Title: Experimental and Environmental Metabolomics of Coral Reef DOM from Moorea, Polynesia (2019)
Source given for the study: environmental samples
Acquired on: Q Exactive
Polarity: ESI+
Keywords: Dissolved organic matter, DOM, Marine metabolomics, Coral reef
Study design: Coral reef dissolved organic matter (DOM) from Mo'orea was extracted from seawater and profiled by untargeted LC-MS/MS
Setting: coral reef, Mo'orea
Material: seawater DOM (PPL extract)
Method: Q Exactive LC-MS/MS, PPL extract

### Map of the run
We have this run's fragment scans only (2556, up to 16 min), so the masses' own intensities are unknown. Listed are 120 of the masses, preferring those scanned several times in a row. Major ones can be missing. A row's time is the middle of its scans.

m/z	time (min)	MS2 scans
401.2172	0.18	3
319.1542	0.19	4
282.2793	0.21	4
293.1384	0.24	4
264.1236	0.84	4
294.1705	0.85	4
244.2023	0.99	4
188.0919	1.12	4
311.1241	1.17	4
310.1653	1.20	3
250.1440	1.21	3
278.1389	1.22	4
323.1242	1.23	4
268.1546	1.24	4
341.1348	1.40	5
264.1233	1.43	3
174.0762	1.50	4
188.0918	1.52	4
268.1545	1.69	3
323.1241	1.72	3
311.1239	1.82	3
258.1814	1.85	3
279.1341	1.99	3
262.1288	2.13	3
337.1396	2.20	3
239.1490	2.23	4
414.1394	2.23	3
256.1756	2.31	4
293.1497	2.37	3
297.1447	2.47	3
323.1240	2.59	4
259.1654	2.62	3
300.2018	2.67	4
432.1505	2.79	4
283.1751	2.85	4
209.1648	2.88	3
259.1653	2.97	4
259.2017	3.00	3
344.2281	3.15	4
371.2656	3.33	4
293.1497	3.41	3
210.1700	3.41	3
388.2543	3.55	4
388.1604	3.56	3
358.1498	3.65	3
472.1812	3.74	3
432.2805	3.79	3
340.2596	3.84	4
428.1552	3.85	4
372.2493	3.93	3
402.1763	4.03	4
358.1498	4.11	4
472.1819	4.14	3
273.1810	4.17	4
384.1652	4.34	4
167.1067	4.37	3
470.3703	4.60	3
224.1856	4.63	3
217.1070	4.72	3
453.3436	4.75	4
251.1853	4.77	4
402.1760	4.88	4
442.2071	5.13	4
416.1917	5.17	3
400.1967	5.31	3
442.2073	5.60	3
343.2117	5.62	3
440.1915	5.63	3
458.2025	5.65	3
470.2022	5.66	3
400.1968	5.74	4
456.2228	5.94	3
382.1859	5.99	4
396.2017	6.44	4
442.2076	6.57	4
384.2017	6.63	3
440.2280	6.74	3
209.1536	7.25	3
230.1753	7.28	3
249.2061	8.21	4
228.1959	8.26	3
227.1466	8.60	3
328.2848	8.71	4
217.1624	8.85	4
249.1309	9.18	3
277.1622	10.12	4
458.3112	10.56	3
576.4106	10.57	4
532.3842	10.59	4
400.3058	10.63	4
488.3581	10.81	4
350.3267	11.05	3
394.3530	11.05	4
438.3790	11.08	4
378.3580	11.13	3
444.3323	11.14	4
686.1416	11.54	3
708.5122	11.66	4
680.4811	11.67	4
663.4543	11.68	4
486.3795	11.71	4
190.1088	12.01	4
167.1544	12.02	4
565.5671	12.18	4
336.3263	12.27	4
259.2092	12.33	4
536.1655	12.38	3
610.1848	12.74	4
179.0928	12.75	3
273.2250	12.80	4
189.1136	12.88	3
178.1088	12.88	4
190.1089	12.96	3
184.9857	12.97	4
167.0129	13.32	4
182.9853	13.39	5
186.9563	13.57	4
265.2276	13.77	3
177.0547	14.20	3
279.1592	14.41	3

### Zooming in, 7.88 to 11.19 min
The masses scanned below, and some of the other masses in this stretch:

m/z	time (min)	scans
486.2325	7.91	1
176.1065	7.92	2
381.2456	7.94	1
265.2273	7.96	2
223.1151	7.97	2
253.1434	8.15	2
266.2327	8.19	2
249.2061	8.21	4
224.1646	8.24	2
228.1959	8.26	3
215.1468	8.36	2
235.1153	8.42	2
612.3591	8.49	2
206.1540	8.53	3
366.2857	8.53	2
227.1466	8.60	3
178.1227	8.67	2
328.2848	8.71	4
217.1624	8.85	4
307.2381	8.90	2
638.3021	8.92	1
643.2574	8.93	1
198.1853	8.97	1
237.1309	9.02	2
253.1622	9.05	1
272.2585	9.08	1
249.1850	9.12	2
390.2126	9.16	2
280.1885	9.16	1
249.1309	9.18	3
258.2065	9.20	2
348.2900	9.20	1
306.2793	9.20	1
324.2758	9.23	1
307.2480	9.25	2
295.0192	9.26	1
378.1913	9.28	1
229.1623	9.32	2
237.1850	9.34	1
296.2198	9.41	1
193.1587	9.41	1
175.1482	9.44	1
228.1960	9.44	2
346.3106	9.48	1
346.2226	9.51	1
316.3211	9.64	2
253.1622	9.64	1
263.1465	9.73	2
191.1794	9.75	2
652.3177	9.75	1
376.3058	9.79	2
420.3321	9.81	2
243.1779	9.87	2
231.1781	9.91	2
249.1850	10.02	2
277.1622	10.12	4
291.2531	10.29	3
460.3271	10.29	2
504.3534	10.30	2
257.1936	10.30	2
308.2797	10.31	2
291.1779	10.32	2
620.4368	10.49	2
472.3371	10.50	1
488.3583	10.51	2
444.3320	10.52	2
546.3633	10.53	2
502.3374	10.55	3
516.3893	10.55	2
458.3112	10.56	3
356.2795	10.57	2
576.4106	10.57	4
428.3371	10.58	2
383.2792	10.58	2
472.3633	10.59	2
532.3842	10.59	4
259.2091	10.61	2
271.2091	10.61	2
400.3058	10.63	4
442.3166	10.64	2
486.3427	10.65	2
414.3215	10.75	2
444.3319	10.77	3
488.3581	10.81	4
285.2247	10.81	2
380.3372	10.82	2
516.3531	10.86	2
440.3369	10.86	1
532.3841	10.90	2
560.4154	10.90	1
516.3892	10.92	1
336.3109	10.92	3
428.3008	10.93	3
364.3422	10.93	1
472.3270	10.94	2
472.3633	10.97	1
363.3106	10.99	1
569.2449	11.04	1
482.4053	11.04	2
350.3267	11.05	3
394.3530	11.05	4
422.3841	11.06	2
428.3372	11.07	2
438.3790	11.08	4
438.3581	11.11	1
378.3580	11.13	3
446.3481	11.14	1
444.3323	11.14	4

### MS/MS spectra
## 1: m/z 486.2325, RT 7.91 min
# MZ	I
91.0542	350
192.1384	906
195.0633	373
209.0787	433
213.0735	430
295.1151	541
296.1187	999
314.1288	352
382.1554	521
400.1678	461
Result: Tentative composition C23H36NO10+. This scan alone may not settle the call.

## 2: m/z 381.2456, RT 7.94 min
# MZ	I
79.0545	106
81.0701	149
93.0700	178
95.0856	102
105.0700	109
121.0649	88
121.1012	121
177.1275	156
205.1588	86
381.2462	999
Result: Tentative composition C19H35NNaO5+. What was isolated is the M+1 isotope of that ion. Estimated probability 0.63.

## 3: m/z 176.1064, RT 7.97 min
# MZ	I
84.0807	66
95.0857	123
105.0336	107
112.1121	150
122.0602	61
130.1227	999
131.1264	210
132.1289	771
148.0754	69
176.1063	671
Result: Tentative composition C11H14NO+. This scan alone may not settle the call. Much of the strong signal is not assigned to this ion.

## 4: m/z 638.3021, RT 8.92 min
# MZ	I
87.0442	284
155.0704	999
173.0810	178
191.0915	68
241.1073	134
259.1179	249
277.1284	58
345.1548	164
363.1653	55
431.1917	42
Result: [M+NH4]+ of C28H44O15, probably CC(O)CC(=O)OC(C)CC(=O)OC(C)CC(=O)OC(C)CC(=O)OC(C)CC(=O)OC(C)CC(=O)OC(C)CC(=O)O. Estimated probability 0.75.
Structure candidates for C28H44O15 [M+NH4]+, most likely first: CC(O)CC(=O)OC(C)CC(=O)OC(C)CC(=O)OC(C)CC(=O)OC(C)CC(=O)OC(C)CC(=O)OC(C)CC(=O)O: 75% | none of these: 25%
Peak formulas, by exact mass: 87.0442 C4H7O2+ | 155.0704 C8H11O3+ | 173.0810 C8H13O4+ | 191.0915 C8H15O5+ | 241.1073 C12H17O5+ | 259.1179 C12H19O6+ | 277.1284 C12H21O7+ | 345.1548 C16H25O8+ | 363.1653 C16H27O9+ | 431.1917 C20H31O10+

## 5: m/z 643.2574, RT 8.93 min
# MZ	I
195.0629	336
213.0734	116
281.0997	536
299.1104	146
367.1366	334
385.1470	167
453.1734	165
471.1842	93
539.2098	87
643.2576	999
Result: Appears at about the same time as scan 4, and together they fit one molecule, C28H44O15, as [M+NH4]+ there and [M+Na]+ here. [M+Na]+ of C28H44O15, probably CC(O)CC(=O)OC(C)CC(=O)OC(C)CC(=O)OC(C)CC(=O)OC(C)CC(=O)OC(C)CC(=O)OC(C)CC(=O)O. Estimated probability 0.80.
Structure candidates for C28H44O15 [M+Na]+, most likely first: CC(O)CC(=O)OC(C)CC(=O)OC(C)CC(=O)OC(C)CC(=O)OC(C)CC(=O)OC(C)CC(=O)OC(C)CC(=O)O: 80% | none of these: 20%
Peak formulas, by exact mass: 195.0629 C8H12NaO4+ | 213.0734 C8H14NaO5+ | 281.0997 C12H18NaO6+ | 299.1104 C12H20NaO7+ | 367.1366 C16H24NaO8+ | 385.1470 C16H26NaO9+ | 453.1734 C20H30NaO10+ | 471.1842 C20H32NaO11+ | 539.2098 C24H36NaO12+ | 643.2576 C28H44NaO15+ (precursor)

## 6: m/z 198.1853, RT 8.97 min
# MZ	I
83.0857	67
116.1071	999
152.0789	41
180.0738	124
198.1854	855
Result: [M+H]+ of C12H23NO; best candidate, uncertain: N-cyclohexylhexanamide, CCCCCC(=O)NC1CCCCC1. Estimated probability 0.59.
Structure candidates for C12H23NO [M+H]+, most likely first: N-cyclohexylhexanamide, CCCCCC(=O)NC1CCCCC1: 59% | none of these: 41%
Peak formulas, by exact mass: 83.0857 C6H11+ | 116.1071 C6H14NO+ (loss of C6H10) | 198.1854 C12H24NO+ (precursor)

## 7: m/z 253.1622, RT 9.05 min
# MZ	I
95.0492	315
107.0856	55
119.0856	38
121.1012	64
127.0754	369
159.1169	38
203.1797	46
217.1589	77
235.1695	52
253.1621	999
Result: By mass alone: 121.1012 C9H13+, 119.0856 C9H11+, 107.0856 C8H11+, 95.0492 C6H7O+.

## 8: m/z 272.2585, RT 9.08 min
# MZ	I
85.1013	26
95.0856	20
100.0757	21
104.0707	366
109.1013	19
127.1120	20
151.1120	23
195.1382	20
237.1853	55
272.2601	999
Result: Likely 2-(Dodecyldimethylammonio)acetate, CCCCCCCCCCCC[N+](C)(C)CC(=O)[O-] or a close isomer (C16H33NO2, [M+H]+). Estimated probability 0.76. Likely class: Carboxylic acids and derivatives.
Peak formulas, by exact mass: 85.1013 C6H13+ | 95.0856 C7H11+ | 100.0757 C5H10NO+ | 104.0707 C4H10NO2+ | 109.1013 C8H13+ | 127.1120 C8H15O+ | 272.2601 C16H34NO2+ (precursor)

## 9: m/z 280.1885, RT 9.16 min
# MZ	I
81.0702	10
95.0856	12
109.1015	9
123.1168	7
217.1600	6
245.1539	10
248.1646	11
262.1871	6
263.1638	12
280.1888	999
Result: Composition C14H27NNaO3+; not identified further. Another ion of the same compound would help confirm this.

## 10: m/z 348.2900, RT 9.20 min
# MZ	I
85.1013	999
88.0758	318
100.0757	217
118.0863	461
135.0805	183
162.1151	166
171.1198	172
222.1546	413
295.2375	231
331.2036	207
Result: Tentative composition C22H38NO2+. Estimated probability 0.84.
Peak formulas, by exact mass: 85.1013 C6H13+ | 135.0805 C9H11O+

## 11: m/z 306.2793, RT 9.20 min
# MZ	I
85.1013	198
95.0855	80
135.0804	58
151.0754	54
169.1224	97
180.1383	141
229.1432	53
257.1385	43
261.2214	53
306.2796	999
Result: Ion C20H36NO+, likely [M+H]+ of C20H35NO; structure open. Estimated probability 0.74.
Peak formulas, by exact mass: 85.1013 C6H13+ | 95.0855 C7H11+ | 135.0804 C9H11O+ | 180.1383 C11H18NO+ | 261.2214 C18H29O+ (loss of C2H7N) | 306.2796 C20H36NO+ (precursor)

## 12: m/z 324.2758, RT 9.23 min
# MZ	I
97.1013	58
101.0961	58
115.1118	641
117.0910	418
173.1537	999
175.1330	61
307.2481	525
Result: By mass alone: 117.0910 C6H13O2+, 115.1118 C7H15O+, 101.0961 C6H13O+, 97.1013 C7H13+.

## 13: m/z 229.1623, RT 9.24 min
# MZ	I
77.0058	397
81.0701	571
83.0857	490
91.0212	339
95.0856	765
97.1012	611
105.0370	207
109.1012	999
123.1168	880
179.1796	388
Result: Candidate ion formulas, none certain: C13H25OS+ 0.82. If right, neutral C13H24OS, [M+H]+. Under C13H25OS+: fragments: 179.1796 C13H23+, 123.1168 C9H15+, 109.1012 C8H13+, 105.0370 C4H9OS+, 97.1012 C7H13+, 95.0856 C7H11+, 91.0212 C3H7OS+, 83.0857 C6H11+, 81.0701 C6H9+, 77.0058 C2H5OS+.

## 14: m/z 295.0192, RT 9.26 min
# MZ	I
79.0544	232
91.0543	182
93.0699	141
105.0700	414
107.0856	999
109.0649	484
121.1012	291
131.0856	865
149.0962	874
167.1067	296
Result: By mass alone: 93.0699 C7H9+, 91.0543 C7H7+, 79.0544 C6H7+. Possible markers: 91.0543 (benzyl or tropylium).

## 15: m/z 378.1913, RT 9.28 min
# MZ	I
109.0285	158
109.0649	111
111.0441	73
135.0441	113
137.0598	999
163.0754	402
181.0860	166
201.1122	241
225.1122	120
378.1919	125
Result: [M+NH4]+ of C20H24O6; best candidate, uncertain: Dibenzo-18-crown-6, c1ccc2c(c1)OCCOCCOc1ccccc1OCCOCCO2. Estimated probability 0.69.
Structure candidates for C20H24O6 [M+NH4]+, most likely first: Dibenzo-18-crown-6, c1ccc2c(c1)OCCOCCOc1ccccc1OCCOCCO2: 69% | c1ccc2c(c1)OCCOCCOCCOc1ccccc1OCCO2: 7% | none of these: 24%
Peak formulas, by exact mass: 109.0285 C6H5O2+ | 109.0649 C7H9O+ | 111.0441 C6H7O2+ | 135.0441 C8H7O2+ | 137.0598 C8H9O2+ | 163.0754 C10H11O2+ | 181.0860 C10H13O3+ | 201.1122 C10H17O4+ | 225.1122 C12H17O4+ | 378.1919 C20H28NO6+ (precursor)

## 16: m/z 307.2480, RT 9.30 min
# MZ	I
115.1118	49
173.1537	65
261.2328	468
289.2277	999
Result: Tentative composition C16H35O5+. This scan alone may not settle the call. Much of the strong signal is not assigned to this ion.

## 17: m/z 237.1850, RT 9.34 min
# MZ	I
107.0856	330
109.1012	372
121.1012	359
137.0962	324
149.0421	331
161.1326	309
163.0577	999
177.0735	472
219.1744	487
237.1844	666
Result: Ion C15H25O2+, likely [M+H]+ of C15H24O2; structure open. Estimated probability 0.86.
Peak formulas, by exact mass: 107.0856 C8H11+ | 109.1012 C8H13+ | 121.1012 C9H13+ | 137.0962 C9H13O+ | 161.1326 C12H17+ (loss of C3H8O2) | 219.1744 C15H23O+ (loss of H2O) | 237.1844 C15H25O2+ (precursor)

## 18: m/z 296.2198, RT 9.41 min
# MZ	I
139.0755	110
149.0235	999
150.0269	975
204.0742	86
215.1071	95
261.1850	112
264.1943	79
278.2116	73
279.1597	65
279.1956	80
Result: Unassigned.

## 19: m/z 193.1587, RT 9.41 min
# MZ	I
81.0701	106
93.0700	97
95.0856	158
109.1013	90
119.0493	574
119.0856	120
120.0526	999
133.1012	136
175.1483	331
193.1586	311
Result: Composition C13H21O+; not identified further. Possibly formed in the source.

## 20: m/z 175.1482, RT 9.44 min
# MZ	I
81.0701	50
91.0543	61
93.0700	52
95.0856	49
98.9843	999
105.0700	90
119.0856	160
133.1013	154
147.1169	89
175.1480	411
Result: Composition C13H19+; not identified further. Possibly formed in the source.

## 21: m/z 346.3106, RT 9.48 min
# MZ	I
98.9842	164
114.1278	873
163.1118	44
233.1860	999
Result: Ion C23H40NO+, likely [M+H]+ of C23H39NO; structure open.

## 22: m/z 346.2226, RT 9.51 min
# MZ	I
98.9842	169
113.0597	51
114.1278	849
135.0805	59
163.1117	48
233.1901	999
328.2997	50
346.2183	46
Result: Tentative composition C17H32NO6+. This scan alone may not settle the call. Estimated probability 0.85.
Peak formulas, by exact mass: 113.0597 C6H9O2+ | 135.0805 C9H11O+ | 163.1117 C11H15O+ | 233.1901 C16H25O+

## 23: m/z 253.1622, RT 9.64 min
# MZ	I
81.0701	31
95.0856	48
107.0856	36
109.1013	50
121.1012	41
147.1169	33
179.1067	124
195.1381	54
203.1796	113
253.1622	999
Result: By mass alone: 147.1169 C11H15+, 121.1012 C9H13+, 109.1013 C8H13+, 107.0856 C8H11+, 95.0856 C7H11+, 81.0701 C6H9+.

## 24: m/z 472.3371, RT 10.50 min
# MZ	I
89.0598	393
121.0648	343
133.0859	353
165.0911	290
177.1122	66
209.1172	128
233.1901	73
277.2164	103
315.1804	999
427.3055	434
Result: By mass alone: 165.0911 C10H13O2+, 133.0859 C6H13O3+, 121.0648 C8H9O+, 89.0598 C4H9O2+. Possible markers: 133.0859 (polyethylene glycol unit), 89.0598 (polyethylene glycol unit).

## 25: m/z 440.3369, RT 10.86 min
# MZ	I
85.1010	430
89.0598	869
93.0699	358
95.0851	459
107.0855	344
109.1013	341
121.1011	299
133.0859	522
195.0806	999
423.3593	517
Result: Tentative composition C25H46NO5+. This scan alone may not settle the call. Estimated probability 0.80.
Peak formulas, by exact mass: 85.1010 C6H13+ | 93.0699 C7H9+ | 95.0851 C7H11+ | 107.0855 C8H11+ | 109.1013 C8H13+ | 121.1011 C9H13+ | 195.0806 C14H11O+

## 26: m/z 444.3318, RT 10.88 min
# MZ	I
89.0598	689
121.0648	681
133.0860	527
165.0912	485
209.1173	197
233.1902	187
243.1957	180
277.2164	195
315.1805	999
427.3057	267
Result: [M+NH4]+ of C24H42O6, probably CC(C)(C)CC(C)(C)c1ccc(OCCOCCOCCOCCOCCO)cc1. Estimated probability 0.76.
Structure candidates for C24H42O6 [M+NH4]+, most likely first: CC(C)(C)CC(C)(C)c1ccc(OCCOCCOCCOCCOCCO)cc1: 76% | none of these: 24%
Peak formulas, by exact mass: 121.0648 C8H9O+ | 165.0912 C10H13O2+ | 209.1173 C12H17O3+ | 233.1902 C16H25O+ (*CCOc1ccc(C(C)(C)CC(C)(C)C)cc1) | 243.1957 C14H27O3+ | 315.1805 C16H27O6+ (*c1ccc(OCCOCCOCCOCCOCCO)cc1) | 427.3057 C24H43O6+ (loss of NH3)

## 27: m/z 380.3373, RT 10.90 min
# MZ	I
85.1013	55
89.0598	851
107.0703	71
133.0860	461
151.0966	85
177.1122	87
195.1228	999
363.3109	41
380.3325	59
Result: Tentatively 3,6,9,12-Tetraoxatetracosan-1-ol, CCCCCCCCCCCCOCCOCCOCCOCCO or a related isomer (C20H42O5, [M+NH4]+). Estimated probability 0.69. Likely class: Organooxygen compounds.
Peak formulas, by exact mass: 85.1013 C6H13+ | 107.0703 C4H11O3+ | 151.0966 C6H15O4+ | 195.1228 C8H19O5+ | 363.3109 C20H43O5+ (loss of NH3)

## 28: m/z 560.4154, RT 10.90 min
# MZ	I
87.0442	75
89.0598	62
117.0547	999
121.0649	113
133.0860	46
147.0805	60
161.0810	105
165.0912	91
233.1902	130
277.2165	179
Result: Tentative composition C30H58NO8+. Estimated probability 0.53.
Peak formulas, by exact mass: 87.0442 C4H7O2+ | 117.0547 C5H9O3+ | 121.0649 C8H9O+ | 147.0805 C10H11O+ | 161.0810 C7H13O4+ | 165.0912 C10H13O2+ | 233.1902 C16H25O+ | 277.2165 C18H29O2+

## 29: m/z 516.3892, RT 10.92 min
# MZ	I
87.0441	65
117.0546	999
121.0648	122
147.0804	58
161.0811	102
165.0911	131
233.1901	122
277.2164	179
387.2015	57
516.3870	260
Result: Tentative composition C28H54NO7+. Estimated probability 0.55.
Peak formulas, by exact mass: 87.0441 C4H7O2+ | 117.0546 C5H9O3+ | 121.0648 C8H9O+ | 147.0804 C10H11O+ | 161.0811 C7H13O4+ | 165.0911 C10H13O2+ | 233.1901 C16H25O+ | 277.2164 C18H29O2+ | 516.3870 C28H54NO7+ (precursor)

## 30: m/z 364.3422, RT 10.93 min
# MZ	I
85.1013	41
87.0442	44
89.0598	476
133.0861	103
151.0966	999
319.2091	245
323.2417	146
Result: Ion C20H46NO4+, likely [M+NH4]+ of C20H42O4; structure open. Estimated probability 0.75.
Structure candidates for C20H42O4 [M+NH4]+, most likely first: 2-[2-(2-tetradecoxyethoxy)ethoxy]ethanol, CCCCCCCCCCCCCCOCCOCCOCCO: 24% | none of these: 76%
Peak formulas, by exact mass: 85.1013 C6H13+ | 87.0442 C4H7O2+ | 151.0966 C6H15O4+

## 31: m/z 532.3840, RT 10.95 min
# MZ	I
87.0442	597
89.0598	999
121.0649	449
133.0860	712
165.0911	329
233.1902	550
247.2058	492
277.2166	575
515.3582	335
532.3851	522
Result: [M+NH4]+ of C28H50O8; best candidate, uncertain: CC(C)(C)CC(C)(C)c1ccc(OCCOCCOCCOCCOCCOCCOCCO)cc1. Estimated probability 0.68.
Structure candidates for C28H50O8 [M+NH4]+, most likely first: CC(C)(C)CC(C)(C)c1ccc(OCCOCCOCCOCCOCCOCCOCCO)cc1: 68% | none of these: 32%
Peak formulas, by exact mass: 87.0442 C4H7O2+ | 121.0649 C8H9O+ | 165.0911 C10H13O2+ | 233.1902 C16H25O+ | 247.2058 C17H27O+ | 277.2166 C18H29O2+ | 515.3582 C28H51O8+ (loss of NH3) | 532.3851 C28H54NO8+ (precursor)

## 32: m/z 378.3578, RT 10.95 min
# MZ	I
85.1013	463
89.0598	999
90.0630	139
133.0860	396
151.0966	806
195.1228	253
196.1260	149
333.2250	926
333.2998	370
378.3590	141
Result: Tentatively 2-[2-(2-pentadecoxyethoxy)ethoxy]ethanol, CCCCCCCCCCCCCCCOCCOCCOCCO or a related isomer (C21H44O4, [M+NH4]+). Estimated probability 0.51.
Structure candidates for C21H44O4 [M+NH4]+, most likely first: 2-[2-(2-pentadecoxyethoxy)ethoxy]ethanol, CCCCCCCCCCCCCCCOCCOCCOCCO: 23% | none of these: 77%
Peak formulas, by exact mass: 85.1013 C6H13+ | 151.0966 C6H15O4+ | 333.2998 C19H41O4+ (loss of C2H7N) | 378.3590 C21H48NO4+ (precursor)

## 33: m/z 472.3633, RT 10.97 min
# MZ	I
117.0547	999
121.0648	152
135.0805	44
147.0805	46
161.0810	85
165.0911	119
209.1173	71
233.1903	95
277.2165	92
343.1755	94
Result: Ion C26H50NO6+, likely [M+NH4]+ of C26H46O6; structure open. This scan alone may not settle the call. Estimated probability 0.92.
Peak formulas, by exact mass: 117.0547 C5H9O3+ | 121.0648 C8H9O+ | 135.0805 C9H11O+ | 147.0805 C10H11O+ | 161.0810 C7H13O4+ | 165.0911 C10H13O2+ | 209.1173 C12H17O3+ | 233.1903 C16H25O+

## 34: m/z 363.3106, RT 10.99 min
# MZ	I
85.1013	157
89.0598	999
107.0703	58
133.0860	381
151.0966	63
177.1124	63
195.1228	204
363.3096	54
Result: Tentatively 3,6,9,12-Tetraoxatetracosan-1-ol, CCCCCCCCCCCCOCCOCCOCCOCCO or a related isomer (C20H42O5, [M+H]+). Estimated probability 0.58.
Structure candidates for C20H42O5 [M+H]+, most likely first: 3,6,9,12-Tetraoxatetracosan-1-ol, CCCCCCCCCCCCOCCOCCOCCOCCO: 30% | 2-[2-[2-[2-(3-methylundecoxy)ethoxy]ethoxy]ethoxy]ethanol, CCCCCCCCC(C)CCOCCOCCOCCOCCO: 3% | none of these: 67%
Peak formulas, by exact mass: 85.1013 C6H13+ | 107.0703 C4H11O3+ | 151.0966 C6H15O4+ | 195.1228 C8H19O5+ | 363.3096 C20H43O5+ (precursor)

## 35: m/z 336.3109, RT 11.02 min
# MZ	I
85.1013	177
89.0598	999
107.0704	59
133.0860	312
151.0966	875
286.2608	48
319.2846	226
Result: Likely Triethylene Glycol Monododecyl Ether, CCCCCCCCCCCCOCCOCCOCCO or a close isomer (C18H38O4, [M+NH4]+). Estimated probability 0.72.
Peak formulas, by exact mass: 85.1013 C6H13+ | 107.0704 C4H11O3+ | 151.0966 C6H15O4+ | 319.2846 C18H39O4+ (loss of NH3)

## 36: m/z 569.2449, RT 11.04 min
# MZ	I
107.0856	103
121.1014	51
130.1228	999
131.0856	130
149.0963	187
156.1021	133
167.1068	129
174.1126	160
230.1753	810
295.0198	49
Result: By mass alone: 174.1126 C8H16NO3+, 167.1068 C10H15O2+, 156.1021 C8H14NO2+, 149.0963 C10H13O+, 131.0856 C10H11+, 130.1228 C7H16NO+, 121.1014 C9H13+, 107.0856 C8H11+.

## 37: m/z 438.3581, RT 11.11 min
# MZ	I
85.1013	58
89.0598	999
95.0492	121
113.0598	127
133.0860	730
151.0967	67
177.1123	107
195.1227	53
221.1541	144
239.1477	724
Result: Tentative composition C26H48NO4+. Estimated probability 0.67.
Peak formulas, by exact mass: 85.1013 C6H13+ | 95.0492 C6H7O+ | 113.0598 C6H9O2+ | 151.0967 C6H15O4+ | 221.1541 C14H21O2+

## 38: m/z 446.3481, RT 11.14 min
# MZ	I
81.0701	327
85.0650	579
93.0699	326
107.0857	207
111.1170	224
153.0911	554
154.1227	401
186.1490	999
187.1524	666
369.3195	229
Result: Composition C24H48NO6+; not identified further. This scan alone may not settle the call. Estimated probability 0.97.
Peak formulas, by exact mass: 81.0701 C6H9+ | 85.0650 C5H9O+ | 93.0699 C7H9+ | 107.0857 C8H11+ | 111.1170 C8H15+ | 153.0911 C9H13O2+ | 154.1227 C9H16NO+ | 186.1490 C10H20NO2+

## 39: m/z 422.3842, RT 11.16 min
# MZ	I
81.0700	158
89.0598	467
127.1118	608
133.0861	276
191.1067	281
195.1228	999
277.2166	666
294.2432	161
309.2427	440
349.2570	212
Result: Ion C23H52NO5+, likely [M+NH4]+ of C23H48O5; structure open. Estimated probability 0.77.
Structure candidates for C23H48O5 [M+NH4]+, most likely first: 2-[2-[2-(2-pentadecoxyethoxy)ethoxy]ethoxy]ethanol, CCCCCCCCCCCCCCCOCCOCCOCCOCCO: 52% | CC(C)CCCC(C)CCCC(C)CCOCCOCCOCCOCCO: 5% | none of these: 43%
Peak formulas, by exact mass: 81.0700 C6H9+ | 127.1118 C8H15O+ | 195.1228 C8H19O5+

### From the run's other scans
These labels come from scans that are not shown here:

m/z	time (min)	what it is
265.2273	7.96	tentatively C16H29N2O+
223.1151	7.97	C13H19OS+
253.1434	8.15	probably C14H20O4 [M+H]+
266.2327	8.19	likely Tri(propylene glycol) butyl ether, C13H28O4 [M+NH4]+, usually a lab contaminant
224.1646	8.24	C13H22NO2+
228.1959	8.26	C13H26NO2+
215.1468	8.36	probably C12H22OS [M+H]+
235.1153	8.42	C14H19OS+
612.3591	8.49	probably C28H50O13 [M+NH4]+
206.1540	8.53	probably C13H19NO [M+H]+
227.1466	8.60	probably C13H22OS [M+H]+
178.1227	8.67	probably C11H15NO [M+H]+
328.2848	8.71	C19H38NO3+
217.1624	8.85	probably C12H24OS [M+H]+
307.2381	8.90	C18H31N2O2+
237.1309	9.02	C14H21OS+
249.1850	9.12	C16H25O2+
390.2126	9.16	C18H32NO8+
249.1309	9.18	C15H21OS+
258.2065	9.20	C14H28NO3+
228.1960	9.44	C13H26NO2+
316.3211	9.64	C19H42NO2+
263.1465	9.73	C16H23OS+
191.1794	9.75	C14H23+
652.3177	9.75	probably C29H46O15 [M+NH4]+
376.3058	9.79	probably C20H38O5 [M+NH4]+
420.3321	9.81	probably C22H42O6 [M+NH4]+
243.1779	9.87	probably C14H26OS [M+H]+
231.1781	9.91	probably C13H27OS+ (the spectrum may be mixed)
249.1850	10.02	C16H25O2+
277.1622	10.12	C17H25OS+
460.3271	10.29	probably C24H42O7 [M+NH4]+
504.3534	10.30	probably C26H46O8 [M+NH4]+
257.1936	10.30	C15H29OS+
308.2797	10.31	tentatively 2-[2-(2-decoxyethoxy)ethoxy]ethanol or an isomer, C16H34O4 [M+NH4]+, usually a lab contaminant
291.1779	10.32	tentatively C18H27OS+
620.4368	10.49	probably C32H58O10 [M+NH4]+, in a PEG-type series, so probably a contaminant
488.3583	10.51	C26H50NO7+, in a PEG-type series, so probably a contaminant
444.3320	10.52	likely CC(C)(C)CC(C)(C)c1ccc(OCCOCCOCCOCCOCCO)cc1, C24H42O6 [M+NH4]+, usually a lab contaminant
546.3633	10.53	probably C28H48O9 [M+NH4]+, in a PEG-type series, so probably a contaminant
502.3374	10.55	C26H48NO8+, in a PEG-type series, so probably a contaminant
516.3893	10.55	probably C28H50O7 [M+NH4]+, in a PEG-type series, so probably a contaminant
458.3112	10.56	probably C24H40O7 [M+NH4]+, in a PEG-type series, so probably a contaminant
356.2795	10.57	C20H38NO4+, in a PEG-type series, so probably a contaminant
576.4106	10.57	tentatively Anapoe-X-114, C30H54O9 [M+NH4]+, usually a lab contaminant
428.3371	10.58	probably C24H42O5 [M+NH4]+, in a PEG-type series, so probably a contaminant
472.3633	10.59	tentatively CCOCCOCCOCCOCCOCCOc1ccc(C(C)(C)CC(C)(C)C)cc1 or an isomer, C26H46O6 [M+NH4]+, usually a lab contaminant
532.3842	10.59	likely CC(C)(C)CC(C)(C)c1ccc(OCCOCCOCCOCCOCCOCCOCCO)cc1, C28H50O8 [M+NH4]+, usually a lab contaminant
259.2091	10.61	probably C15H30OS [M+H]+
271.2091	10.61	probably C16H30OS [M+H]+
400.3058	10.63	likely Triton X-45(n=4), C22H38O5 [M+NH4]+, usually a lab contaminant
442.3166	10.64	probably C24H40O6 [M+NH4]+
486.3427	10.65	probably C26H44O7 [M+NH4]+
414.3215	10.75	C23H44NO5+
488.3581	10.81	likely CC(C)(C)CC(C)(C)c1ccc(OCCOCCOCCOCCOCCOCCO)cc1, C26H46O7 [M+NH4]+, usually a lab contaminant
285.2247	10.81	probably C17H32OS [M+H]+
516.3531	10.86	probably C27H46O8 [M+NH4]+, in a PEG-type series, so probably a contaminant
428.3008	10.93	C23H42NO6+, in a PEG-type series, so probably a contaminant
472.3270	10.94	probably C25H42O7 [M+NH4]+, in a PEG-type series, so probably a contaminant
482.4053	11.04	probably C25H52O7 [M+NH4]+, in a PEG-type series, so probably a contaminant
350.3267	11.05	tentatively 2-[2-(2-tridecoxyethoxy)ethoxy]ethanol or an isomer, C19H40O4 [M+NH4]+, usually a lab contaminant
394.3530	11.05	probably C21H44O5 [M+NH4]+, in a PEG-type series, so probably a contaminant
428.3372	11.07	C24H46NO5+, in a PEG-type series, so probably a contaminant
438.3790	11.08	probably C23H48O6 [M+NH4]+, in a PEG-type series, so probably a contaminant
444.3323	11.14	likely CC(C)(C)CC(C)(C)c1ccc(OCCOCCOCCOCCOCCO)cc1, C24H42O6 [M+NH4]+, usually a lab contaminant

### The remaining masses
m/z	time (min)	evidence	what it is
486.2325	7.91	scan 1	tentatively C23H36NO10+
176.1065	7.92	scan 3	tentatively C11H14NO+ (the spectrum may be mixed)
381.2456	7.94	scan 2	perhaps an isotope peak of C19H35NNaO5+
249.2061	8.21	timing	probably [M+H]+ of the molecule that gives 266.2327 (likely Tri(propylene glycol) butyl ether), usually a lab contaminant
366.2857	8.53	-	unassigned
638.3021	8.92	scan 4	likely CC(O)CC(=O)OC(C)CC(=O)OC(C)CC(=O)OC(C)CC(=O)OC(C)CC(=O)OC(C)CC(=O)OC(C)CC(=O)O, C28H44O15 [M+NH4]+, usually a lab contaminant
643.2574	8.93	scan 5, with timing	probably [M+Na]+ of the molecule that gives 638.3021 (C28H44O15), usually a lab contaminant
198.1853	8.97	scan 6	tentatively N-cyclohexylhexanamide, C12H23NO [M+H]+
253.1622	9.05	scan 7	unassigned
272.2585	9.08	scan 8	likely 2-(Dodecyldimethylammonio)acetate or an isomer, C16H33NO2 [M+H]+, usually a lab contaminant
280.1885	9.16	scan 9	probably C14H27NNaO3+
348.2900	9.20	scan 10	tentatively C22H38NO2+
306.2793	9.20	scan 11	probably C20H35NO [M+H]+
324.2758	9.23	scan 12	unassigned
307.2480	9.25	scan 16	tentatively C16H35O5+ (the spectrum may be mixed)
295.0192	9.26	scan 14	unassigned
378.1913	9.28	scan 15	tentatively Dibenzo-18-crown-6, C20H24O6 [M+NH4]+, usually a lab contaminant
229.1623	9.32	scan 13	unassigned
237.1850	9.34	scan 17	probably C15H24O2 [M+H]+
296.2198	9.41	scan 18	unassigned
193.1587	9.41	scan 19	probably C13H21O+
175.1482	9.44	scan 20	probably C13H19+
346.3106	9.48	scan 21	probably C23H39NO [M+H]+
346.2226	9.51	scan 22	tentatively C17H32NO6+
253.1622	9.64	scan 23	unassigned
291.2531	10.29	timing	probably [M+H]+ of the molecule that gives 308.2797 (tentatively 2-[2-(2-decoxyethoxy)ethoxy]ethanol or an isomer), usually a lab contaminant
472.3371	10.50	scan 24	unassigned
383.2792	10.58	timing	probably [M+H]+ of the molecule that gives 400.3058 (likely Triton X-45(n=4)), usually a lab contaminant
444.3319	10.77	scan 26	likely CC(C)(C)CC(C)(C)c1ccc(OCCOCCOCCOCCOCCO)cc1, C24H42O6 [M+NH4]+, usually a lab contaminant
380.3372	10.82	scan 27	tentatively 3,6,9,12-Tetraoxatetracosan-1-ol or an isomer, C20H42O5 [M+NH4]+, usually a lab contaminant
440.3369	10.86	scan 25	tentatively C25H46NO5+
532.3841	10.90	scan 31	tentatively CC(C)(C)CC(C)(C)c1ccc(OCCOCCOCCOCCOCCOCCOCCO)cc1, C28H50O8 [M+NH4]+, usually a lab contaminant
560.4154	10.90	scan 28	tentatively C30H58NO8+, in a PEG-type series, so probably a contaminant
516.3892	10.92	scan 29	tentatively C28H54NO7+, in a PEG-type series, so probably a contaminant
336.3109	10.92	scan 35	likely Triethylene Glycol Monododecyl Ether or an isomer, C18H38O4 [M+NH4]+, usually a lab contaminant
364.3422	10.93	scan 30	probably C20H42O4 [M+NH4]+, in a PEG-type series, so probably a contaminant
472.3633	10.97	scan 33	probably C26H46O6 [M+NH4]+, in a PEG-type series, so probably a contaminant
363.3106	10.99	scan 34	tentatively 3,6,9,12-Tetraoxatetracosan-1-ol or an isomer, C20H42O5 [M+H]+, usually a lab contaminant
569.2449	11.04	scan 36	unassigned
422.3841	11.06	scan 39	probably C23H48O5 [M+NH4]+
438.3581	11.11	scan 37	tentatively C26H48NO4+
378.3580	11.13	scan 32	tentatively 2-[2-(2-pentadecoxyethoxy)ethoxy]ethanol or an isomer, C21H44O4 [M+NH4]+, usually a lab contaminant
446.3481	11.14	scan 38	probably C24H48NO6+

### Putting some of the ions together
- At 8.19 min, 2 masses probably come from one molecule, likely Tri(propylene glycol) butyl ether (C13H28O4), usually a lab contaminant: 266.2327 [M+NH4]+ and 249.2061 [M+H]+.
- At 8.92 min, 2 masses probably come from one molecule, likely CC(O)CC(=O)OC(C)CC(=O)OC(C)CC(=O)OC(C)CC(=O)OC(C)CC(=O)OC(C)CC(=O)OC(C)CC(=O)O (C28H44O15), usually a lab contaminant: 638.3021 [M+NH4]+ and 643.2574 [M+Na]+.
- At 10.31 min, 2 masses probably come from one molecule, tentatively 2-[2-(2-decoxyethoxy)ethoxy]ethanol or an isomer (C16H34O4), usually a lab contaminant: 308.2797 [M+NH4]+ and 291.2531 [M+H]+.
- At 10.63 min, 2 masses probably come from one molecule, likely Triton X-45(n=4) (C22H38O5), usually a lab contaminant: 400.3058 [M+NH4]+ and 383.2792 [M+H]+.